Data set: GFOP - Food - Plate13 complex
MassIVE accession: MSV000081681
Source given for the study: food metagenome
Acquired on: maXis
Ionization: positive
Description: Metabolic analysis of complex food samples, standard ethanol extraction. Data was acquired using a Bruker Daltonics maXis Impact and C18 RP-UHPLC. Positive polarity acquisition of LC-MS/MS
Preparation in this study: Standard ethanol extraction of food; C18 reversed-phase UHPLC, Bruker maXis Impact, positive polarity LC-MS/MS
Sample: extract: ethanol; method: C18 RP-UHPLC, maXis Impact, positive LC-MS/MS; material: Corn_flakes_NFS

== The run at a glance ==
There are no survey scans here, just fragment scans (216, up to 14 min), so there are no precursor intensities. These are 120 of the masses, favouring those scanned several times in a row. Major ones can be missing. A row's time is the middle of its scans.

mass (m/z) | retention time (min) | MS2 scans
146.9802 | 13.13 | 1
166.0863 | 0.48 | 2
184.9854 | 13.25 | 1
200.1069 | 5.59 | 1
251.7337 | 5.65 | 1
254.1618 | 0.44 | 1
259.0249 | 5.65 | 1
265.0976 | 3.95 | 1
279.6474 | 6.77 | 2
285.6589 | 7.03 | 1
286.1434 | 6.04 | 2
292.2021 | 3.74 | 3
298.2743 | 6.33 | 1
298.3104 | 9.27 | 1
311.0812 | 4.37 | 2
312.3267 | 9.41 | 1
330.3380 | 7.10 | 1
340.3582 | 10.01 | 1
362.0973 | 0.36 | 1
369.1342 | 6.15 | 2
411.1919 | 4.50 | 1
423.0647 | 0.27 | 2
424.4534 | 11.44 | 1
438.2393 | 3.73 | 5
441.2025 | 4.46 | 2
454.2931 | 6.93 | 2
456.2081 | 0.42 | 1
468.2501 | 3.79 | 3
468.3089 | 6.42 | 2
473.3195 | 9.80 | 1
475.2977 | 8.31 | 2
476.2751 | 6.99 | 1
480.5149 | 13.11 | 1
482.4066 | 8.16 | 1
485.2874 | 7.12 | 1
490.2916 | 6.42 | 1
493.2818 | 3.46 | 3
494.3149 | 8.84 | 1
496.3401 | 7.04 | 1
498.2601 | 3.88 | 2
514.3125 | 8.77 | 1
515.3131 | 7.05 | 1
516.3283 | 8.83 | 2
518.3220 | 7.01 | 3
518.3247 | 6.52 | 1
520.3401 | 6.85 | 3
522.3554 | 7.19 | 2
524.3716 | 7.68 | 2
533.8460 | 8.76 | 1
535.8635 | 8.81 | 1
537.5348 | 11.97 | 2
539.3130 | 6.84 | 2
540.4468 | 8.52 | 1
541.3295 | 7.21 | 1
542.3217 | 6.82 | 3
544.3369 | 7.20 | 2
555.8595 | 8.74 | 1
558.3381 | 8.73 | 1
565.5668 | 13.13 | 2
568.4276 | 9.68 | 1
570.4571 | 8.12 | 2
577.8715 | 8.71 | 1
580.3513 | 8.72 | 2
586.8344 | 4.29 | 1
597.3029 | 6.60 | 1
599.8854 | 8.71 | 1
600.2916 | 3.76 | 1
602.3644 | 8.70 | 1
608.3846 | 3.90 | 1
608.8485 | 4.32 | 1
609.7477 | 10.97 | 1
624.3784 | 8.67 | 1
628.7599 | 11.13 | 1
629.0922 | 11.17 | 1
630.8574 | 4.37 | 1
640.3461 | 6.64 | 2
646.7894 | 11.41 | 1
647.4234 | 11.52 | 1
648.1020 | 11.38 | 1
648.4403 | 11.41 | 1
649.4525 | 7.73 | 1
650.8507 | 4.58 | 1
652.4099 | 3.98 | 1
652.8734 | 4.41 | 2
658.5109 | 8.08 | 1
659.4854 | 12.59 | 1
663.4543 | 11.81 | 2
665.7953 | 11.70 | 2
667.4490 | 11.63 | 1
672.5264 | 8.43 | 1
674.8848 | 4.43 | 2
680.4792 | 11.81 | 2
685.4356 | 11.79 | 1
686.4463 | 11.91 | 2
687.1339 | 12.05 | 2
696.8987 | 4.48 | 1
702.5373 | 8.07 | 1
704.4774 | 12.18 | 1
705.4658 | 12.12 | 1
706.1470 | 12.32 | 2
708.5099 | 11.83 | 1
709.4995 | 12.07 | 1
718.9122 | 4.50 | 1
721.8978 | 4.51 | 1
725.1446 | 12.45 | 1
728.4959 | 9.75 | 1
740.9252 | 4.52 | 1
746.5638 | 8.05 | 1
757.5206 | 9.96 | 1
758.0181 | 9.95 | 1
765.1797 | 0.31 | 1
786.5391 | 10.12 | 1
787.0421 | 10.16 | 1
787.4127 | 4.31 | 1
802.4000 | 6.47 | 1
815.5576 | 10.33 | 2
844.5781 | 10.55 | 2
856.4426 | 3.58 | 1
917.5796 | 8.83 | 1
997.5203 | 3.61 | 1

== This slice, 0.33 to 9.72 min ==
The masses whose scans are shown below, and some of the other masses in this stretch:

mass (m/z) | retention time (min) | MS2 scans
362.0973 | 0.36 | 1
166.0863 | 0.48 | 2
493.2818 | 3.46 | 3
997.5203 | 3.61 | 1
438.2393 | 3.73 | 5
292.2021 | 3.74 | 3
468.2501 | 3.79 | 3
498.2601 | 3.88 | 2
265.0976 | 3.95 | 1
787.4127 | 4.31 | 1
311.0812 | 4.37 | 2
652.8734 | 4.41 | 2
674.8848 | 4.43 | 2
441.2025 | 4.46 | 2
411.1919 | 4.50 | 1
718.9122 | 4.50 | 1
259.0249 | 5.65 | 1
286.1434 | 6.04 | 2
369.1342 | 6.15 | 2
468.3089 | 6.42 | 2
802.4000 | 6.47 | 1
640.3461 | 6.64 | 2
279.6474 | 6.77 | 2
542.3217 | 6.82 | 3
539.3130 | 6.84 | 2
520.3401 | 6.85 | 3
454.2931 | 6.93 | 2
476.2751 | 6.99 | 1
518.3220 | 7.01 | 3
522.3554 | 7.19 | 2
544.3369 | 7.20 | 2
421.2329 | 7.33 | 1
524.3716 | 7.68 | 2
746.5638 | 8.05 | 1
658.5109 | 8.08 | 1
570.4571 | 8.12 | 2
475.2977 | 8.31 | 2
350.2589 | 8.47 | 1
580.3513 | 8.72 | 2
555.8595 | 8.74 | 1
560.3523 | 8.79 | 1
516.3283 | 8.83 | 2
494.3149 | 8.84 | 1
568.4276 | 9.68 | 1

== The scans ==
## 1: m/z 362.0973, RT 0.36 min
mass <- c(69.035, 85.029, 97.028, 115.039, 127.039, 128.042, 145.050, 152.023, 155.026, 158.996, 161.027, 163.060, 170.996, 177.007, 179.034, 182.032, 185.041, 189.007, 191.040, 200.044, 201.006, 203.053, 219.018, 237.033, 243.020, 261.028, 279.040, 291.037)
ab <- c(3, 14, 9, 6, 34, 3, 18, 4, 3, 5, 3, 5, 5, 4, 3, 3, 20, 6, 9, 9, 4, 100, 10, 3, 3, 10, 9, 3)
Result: By mass alone: 145.050 C6H9O4+, 127.039 C6H7O3+, 115.039 C5H7O3+, 97.028 C5H5O2+, 85.029 C4H5O2+.

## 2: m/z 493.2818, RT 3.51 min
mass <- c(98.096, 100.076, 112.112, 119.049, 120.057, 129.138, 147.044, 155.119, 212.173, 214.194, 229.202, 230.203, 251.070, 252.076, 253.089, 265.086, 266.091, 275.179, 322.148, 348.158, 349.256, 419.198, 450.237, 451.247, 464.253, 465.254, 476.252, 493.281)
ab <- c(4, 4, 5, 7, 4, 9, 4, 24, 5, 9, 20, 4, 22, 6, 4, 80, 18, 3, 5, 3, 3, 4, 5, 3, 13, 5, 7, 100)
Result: [M+H]+ of C28H36N4O4; a weak lead is O=C1C2c3cc(ccc3OC2c2ccc(O)cc2)C2CC(O)=NCCCN1CCCCNCCCN2 or something close to it.
Assigned peaks:
  98.096 C6H12N+
  100.076 C5H10NO+
  112.112 C7H14N+
  119.049 C8H7O+
  120.057 C6H6N3+
  129.138 C7H17N2+
  147.044 C9H7O2+
  155.119 C8H15N2O+
  229.202 C11H25N4O+
  251.070 C16H11O3+
  265.086 C17H13O3+
  419.198 C25H27N2O4+ (loss of C3H10N2)
  464.253 C27H34N3O4+ (loss of CH3N)
  493.281 precursor
Possible structures for C28H36N4O4 [M+H]+ (probability):
  O=C1C2c3cc(ccc3OC2c2ccc(O)cc2)C2CC(O)=NCCCN1CCCCNCCCN2 (0.35)
  O=C1CC2NCCCNCCCCN(CCCN1)C(=O)C=Cc1ccc(O)c(c1)Oc1ccc2cc1 (0.12)
  O=C1CC2NCCCNCCCCN(CCCN1)C(=O)C1c3c(cccc32)OC1c1ccc(O)cc1 (0.11)
  O=C1CC2NCCCCNCCCN(CCCN1)C(=O)C1c3cc2ccc3OC1c1ccc(O)cc1 (0.06)
  none of these (0.36)

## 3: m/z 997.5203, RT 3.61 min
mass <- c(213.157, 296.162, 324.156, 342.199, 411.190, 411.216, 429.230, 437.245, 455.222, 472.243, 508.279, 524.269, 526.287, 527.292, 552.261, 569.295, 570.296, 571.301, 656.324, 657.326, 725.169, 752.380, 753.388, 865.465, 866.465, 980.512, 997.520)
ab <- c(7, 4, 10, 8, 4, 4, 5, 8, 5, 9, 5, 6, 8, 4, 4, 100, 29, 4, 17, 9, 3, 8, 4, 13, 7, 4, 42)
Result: Ion formula probably C42H74N10NaO16+. Another ion of the same compound would help confirm this.

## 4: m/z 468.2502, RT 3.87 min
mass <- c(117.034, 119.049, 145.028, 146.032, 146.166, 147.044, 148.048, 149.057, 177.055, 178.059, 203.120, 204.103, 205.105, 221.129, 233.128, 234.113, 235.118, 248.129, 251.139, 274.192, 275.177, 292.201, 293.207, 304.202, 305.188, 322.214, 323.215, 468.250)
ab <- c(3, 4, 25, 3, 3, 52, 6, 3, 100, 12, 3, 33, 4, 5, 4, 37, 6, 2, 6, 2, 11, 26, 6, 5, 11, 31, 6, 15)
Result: [M+H]+ of C26H33N3O5; a weak lead is COc1cc(C=CC(=O)NCCCCN(CCCN)C(=O)C=Cc2ccc(O)cc2)ccc1O or something close to it.
Assigned peaks:
  119.049 C8H7O+
  145.028 C9H5O2+
  147.044 C9H7O2+
  177.055 C10H9O3+
  204.103 C12H14NO2+
  221.129 C12H17N2O2+
  234.113 C13H16NO3+
  251.139 C13H19N2O3+
  292.201 C16H26N3O2+ (loss of C10H8O3)
  304.202 C17H26N3O2+ (loss of C9H8O3)
  322.214 C19H30O4+•
  468.250 precursor
Possible structures for C26H33N3O5 [M+H]+ (probability):
  COc1cc(C=CC(=O)NCCCCN(CCCN)C(=O)C=Cc2ccc(O)cc2)ccc1O (0.12)
  COc1cc(C=CC(=O)NCCCCNCCCNC(=O)C=Cc2ccc(O)cc2)ccc1O (0.11)
  COc1cc(C=CC(=O)N(CCCCN)CCCNC(=O)C=Cc2ccc(O)cc2)ccc1O (0.10)
  COc1cc(C=CC(=O)NCCCNCCCCNC(=O)C=Cc2ccc(O)cc2)ccc1O (0.05)
  none of these (0.62)

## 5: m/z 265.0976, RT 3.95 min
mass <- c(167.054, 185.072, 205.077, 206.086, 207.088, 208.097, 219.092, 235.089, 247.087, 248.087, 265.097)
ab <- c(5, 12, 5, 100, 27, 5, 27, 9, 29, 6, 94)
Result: Ion formula probably C16H13N2O2+. The call may need more than this one scan.

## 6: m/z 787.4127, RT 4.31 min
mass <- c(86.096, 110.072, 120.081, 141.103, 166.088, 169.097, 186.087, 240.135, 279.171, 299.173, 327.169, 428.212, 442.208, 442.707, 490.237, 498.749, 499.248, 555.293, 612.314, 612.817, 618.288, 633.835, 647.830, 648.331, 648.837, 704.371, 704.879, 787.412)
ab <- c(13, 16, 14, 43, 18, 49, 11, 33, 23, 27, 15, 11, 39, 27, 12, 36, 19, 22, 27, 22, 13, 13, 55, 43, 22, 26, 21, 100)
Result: By mass alone: 120.081 C8H10N+, 86.096 C5H12N+.

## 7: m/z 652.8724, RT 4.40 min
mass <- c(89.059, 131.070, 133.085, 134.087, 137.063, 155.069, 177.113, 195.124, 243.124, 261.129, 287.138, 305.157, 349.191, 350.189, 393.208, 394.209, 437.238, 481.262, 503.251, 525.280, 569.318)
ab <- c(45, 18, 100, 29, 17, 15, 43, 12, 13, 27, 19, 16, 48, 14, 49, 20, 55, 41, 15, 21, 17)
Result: By mass alone: 131.070 C6H11O3+, 89.059 C4H9O2+.

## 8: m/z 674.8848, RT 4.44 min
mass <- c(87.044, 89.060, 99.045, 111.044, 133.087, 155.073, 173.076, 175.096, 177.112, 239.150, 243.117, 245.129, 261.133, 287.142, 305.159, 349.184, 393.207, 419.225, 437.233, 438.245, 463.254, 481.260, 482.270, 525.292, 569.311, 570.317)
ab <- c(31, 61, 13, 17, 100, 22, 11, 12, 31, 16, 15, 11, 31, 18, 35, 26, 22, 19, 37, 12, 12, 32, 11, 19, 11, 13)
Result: By mass alone: 111.044 C6H7O2+, 89.060 C4H9O2+, 87.044 C4H7O2+.

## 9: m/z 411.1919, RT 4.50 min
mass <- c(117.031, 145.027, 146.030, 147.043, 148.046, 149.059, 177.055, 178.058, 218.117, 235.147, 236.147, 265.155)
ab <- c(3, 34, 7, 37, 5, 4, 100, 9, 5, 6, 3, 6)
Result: [M+H]+ of C23H26N2O5, probably COc1cc(C=CC(=O)NCCCCNC(=O)C=Cc2ccc(O)cc2)ccc1O. Class: Cinnamic acids and derivatives.
Assigned peaks:
  147.043 C9H7O2+ coumaroyl acylium
  149.059 C9H9O2+
  177.055 C10H9O3+ feruloyl acylium
  265.155 C14H21N2O3+ (loss of C9H6O2)
Possible structures for C23H26N2O5 [M+H]+ (probability):
  COc1cc(C=CC(=O)NCCCCNC(=O)C=Cc2ccc(O)cc2)ccc1O (0.72)
  Coumaroyl feruloylputrescine, COc1cc(C=CC(=O)N(CCCCN)C(=O)C=Cc2ccc(O)cc2)ccc1O (0.04)
  none of these (0.24)

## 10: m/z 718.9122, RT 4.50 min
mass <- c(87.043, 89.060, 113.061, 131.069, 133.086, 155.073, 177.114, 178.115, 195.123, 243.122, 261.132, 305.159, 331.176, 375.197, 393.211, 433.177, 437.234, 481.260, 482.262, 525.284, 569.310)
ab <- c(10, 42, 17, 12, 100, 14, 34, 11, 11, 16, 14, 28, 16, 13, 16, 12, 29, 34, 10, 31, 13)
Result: By mass alone: 133.086 C6H13O3+, 89.060 C4H9O2+.

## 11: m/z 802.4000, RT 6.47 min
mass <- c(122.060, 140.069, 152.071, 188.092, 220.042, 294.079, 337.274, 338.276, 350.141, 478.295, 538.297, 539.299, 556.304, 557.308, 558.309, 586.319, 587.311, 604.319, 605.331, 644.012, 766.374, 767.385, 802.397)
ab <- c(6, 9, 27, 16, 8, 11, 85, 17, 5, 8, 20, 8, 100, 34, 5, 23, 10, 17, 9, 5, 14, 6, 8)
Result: By mass alone: 152.071 C8H10NO2+, 122.060 C7H8NO+.

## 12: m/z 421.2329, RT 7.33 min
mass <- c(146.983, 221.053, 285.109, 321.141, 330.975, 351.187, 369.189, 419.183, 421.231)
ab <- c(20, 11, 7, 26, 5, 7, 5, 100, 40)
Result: Composition C18H39NaO7P+; not identified further. A better scan would help confirm this.

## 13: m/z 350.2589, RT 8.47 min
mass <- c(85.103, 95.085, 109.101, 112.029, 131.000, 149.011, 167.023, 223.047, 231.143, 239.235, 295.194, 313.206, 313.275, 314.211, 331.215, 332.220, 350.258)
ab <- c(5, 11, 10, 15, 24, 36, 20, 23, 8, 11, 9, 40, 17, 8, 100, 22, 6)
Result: By mass alone: 109.101 C8H13+, 95.085 C7H11+.

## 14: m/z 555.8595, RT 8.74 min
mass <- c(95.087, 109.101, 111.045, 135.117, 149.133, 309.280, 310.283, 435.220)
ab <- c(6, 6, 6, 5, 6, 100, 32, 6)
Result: By mass alone: 135.117 C10H15+, 109.101 C8H13+.

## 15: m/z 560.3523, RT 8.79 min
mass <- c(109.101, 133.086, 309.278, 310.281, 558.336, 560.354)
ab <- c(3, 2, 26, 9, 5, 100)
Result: By mass alone: 133.086 C6H13O3+, 109.101 C8H13+.

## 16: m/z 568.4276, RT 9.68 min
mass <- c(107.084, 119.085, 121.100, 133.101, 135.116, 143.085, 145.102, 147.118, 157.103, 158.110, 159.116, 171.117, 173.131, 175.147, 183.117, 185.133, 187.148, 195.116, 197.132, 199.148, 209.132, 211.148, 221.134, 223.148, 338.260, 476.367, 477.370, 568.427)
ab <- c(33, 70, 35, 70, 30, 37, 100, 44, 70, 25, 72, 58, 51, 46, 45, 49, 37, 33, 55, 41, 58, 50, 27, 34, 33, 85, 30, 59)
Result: By mass alone: 171.117 C13H15+, 119.085 C9H11+.

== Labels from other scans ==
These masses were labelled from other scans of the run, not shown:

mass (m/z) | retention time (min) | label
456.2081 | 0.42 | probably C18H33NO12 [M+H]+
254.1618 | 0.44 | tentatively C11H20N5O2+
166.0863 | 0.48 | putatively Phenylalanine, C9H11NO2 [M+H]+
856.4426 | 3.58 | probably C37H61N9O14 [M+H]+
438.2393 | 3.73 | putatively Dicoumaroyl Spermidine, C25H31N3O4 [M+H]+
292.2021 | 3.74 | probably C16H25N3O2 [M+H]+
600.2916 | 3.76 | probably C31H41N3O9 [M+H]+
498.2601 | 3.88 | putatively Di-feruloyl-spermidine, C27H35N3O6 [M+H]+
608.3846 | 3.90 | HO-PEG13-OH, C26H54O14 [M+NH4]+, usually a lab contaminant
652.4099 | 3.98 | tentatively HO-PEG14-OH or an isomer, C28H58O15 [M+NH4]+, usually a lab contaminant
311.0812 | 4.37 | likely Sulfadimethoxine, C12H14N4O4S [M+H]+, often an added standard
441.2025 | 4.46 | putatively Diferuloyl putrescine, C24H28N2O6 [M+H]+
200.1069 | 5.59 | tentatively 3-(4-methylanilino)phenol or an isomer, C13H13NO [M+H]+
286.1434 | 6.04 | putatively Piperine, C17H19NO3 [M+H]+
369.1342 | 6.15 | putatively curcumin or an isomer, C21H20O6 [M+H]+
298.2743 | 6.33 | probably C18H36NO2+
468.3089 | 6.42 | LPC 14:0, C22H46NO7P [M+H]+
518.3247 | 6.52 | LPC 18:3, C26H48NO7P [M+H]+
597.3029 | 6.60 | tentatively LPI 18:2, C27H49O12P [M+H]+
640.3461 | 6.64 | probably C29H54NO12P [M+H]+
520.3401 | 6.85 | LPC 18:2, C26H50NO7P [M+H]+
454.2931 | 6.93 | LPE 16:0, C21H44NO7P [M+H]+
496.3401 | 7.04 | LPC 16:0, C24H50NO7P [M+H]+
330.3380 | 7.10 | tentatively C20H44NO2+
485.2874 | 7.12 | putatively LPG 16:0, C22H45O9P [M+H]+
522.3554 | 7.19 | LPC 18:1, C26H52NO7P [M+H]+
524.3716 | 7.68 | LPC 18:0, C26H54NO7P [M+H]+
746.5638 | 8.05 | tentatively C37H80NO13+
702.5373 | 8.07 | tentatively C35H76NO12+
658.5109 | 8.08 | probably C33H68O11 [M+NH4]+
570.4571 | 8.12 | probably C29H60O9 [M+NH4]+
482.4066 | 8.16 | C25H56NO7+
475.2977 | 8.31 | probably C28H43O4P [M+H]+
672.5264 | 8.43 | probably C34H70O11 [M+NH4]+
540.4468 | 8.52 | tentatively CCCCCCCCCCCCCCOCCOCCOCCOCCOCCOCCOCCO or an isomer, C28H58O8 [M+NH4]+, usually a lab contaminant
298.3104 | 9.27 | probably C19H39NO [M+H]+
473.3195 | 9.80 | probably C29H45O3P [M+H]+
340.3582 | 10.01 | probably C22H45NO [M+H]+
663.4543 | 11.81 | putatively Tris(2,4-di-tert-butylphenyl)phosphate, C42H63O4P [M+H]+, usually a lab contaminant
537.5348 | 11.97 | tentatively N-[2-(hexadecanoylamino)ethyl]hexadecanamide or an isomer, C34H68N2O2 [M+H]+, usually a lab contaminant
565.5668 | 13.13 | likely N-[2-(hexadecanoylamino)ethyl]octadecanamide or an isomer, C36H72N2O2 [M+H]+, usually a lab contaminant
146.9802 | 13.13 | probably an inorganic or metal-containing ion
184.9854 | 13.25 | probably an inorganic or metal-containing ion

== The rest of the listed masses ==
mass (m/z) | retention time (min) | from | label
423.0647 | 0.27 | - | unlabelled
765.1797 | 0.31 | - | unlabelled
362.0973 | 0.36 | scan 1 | unlabelled
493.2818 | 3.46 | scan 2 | tentatively O=C1C2c3cc(ccc3OC2c2ccc(O)cc2)C2CC(O)=NCCCN1CCCCNCCCN2 or an isomer, C28H36N4O4 [M+H]+
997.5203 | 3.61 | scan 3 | tentatively C42H74N10NaO16+
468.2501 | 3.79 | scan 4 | tentatively COc1cc(C=CC(=O)NCCCCN(CCCN)C(=O)C=Cc2ccc(O)cc2)ccc1O or an isomer, C26H33N3O5 [M+H]+
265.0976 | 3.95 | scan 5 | tentatively C16H13N2O2+
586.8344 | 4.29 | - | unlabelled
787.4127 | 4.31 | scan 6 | unlabelled
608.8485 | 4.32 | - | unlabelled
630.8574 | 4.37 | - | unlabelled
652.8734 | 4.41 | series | likely a PEG-type polymer or detergent, in a series 44.026 Da apart in neutral mass
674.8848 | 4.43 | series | likely a PEG-type polymer or detergent, in a series 44.026 Da apart in neutral mass
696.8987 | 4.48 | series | likely a PEG-type polymer or detergent, in a series 44.026 Da apart in neutral mass
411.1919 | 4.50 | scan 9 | likely COc1cc(C=CC(=O)NCCCCNC(=O)C=Cc2ccc(O)cc2)ccc1O, C23H26N2O5 [M+H]+
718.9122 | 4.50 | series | likely a PEG-type polymer or detergent, in a series 44.026 Da apart in neutral mass
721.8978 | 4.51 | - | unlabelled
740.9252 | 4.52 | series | likely a PEG-type polymer or detergent, in a series 44.026 Da apart in neutral mass
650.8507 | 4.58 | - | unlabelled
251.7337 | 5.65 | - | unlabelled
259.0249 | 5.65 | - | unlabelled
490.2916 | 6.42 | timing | probably [M+Na]+ of the molecule that gives 468.3089 (LPC 14:0)
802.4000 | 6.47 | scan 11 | unlabelled
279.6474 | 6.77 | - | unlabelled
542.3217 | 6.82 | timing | probably [M+Na]+ of the molecule that gives 520.3401 (LPC 18:2)
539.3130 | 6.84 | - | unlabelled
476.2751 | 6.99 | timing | probably [M+Na]+ of the molecule that gives 454.2931 (LPE 16:0)
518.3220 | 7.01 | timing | probably [M+Na]+ of the molecule that gives 496.3401 (LPC 16:0)
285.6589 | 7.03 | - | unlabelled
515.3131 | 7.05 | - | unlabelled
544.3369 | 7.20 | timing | probably [M+Na]+ of the molecule that gives 522.3554 (LPC 18:1)
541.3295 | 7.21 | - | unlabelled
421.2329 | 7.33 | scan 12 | probably C18H39NaO7P+
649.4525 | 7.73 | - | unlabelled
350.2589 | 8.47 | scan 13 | unlabelled
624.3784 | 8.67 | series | likely a PEG-type polymer or detergent, in a series 44.026 Da apart in neutral mass
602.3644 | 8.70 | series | likely a PEG-type polymer or detergent, in a series 44.026 Da apart in neutral mass
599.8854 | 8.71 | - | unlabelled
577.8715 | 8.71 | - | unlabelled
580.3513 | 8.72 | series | likely a PEG-type polymer or detergent, in a series 44.026 Da apart in neutral mass
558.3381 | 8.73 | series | likely a PEG-type polymer or detergent, in a series 44.026 Da apart in neutral mass
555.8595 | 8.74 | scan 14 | unlabelled
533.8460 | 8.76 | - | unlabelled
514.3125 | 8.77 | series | likely a PEG-type polymer or detergent, in a series 44.026 Da apart in neutral mass
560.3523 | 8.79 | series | likely a PEG-type polymer or detergent, in a series 44.026 Da apart in neutral mass
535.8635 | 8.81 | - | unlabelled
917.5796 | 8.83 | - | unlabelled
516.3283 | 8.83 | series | likely a PEG-type polymer or detergent, in a series 44.026 Da apart in neutral mass
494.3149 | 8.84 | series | likely a PEG-type polymer or detergent, in a series 44.026 Da apart in neutral mass
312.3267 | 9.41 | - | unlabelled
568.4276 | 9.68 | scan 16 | unlabelled
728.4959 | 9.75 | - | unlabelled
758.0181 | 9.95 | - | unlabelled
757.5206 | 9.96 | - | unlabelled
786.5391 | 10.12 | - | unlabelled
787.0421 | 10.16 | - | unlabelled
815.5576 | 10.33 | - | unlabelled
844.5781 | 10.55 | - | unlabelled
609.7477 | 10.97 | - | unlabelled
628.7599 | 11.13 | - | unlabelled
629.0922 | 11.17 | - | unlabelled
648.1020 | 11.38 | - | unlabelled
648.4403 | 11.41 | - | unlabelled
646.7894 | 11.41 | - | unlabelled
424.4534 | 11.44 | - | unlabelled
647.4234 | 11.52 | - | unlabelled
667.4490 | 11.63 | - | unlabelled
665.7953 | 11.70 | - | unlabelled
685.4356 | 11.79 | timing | probably [M+Na]+ of the molecule that gives 663.4543 (putatively Tris(2,4-di-tert-butylphenyl)phosphate), usually a lab contaminant
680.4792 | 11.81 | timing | probably [M+NH4]+ of the molecule that gives 663.4543 (putatively Tris(2,4-di-tert-butylphenyl)phosphate), usually a lab contaminant
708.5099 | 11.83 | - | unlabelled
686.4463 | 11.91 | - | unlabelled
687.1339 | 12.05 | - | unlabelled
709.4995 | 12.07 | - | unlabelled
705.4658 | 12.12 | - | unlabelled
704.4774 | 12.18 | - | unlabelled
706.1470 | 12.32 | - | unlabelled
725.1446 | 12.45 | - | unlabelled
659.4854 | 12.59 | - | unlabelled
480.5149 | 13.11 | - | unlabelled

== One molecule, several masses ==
- At 6.42 min, 2 masses probably come from one molecule, LPC 14:0 (C22H46NO7P): 468.3089 [M+H]+ and 490.2916 [M+Na]+.
- At 6.85 min, 2 masses probably come from one molecule, LPC 18:2 (C26H50NO7P): 520.3401 [M+H]+ and 542.3217 [M+Na]+.
- At 6.93 min, 2 masses probably come from one molecule, LPE 16:0 (C21H44NO7P): 454.2931 [M+H]+ and 476.2751 [M+Na]+.
- At 7.04 min, 2 masses probably come from one molecule, LPC 16:0 (C24H50NO7P): 496.3401 [M+H]+ and 518.3220 [M+Na]+.
- At 7.19 min, 2 masses probably come from one molecule, LPC 18:1 (C26H52NO7P): 522.3554 [M+H]+ and 544.3369 [M+Na]+.
- At 11.81 min, 3 masses probably come from one molecule, putatively Tris(2,4-di-tert-butylphenyl)phosphate (C42H63O4P), usually a lab contaminant: 663.4543 [M+H]+, 685.4356 [M+Na]+ and 680.4792 [M+NH4]+.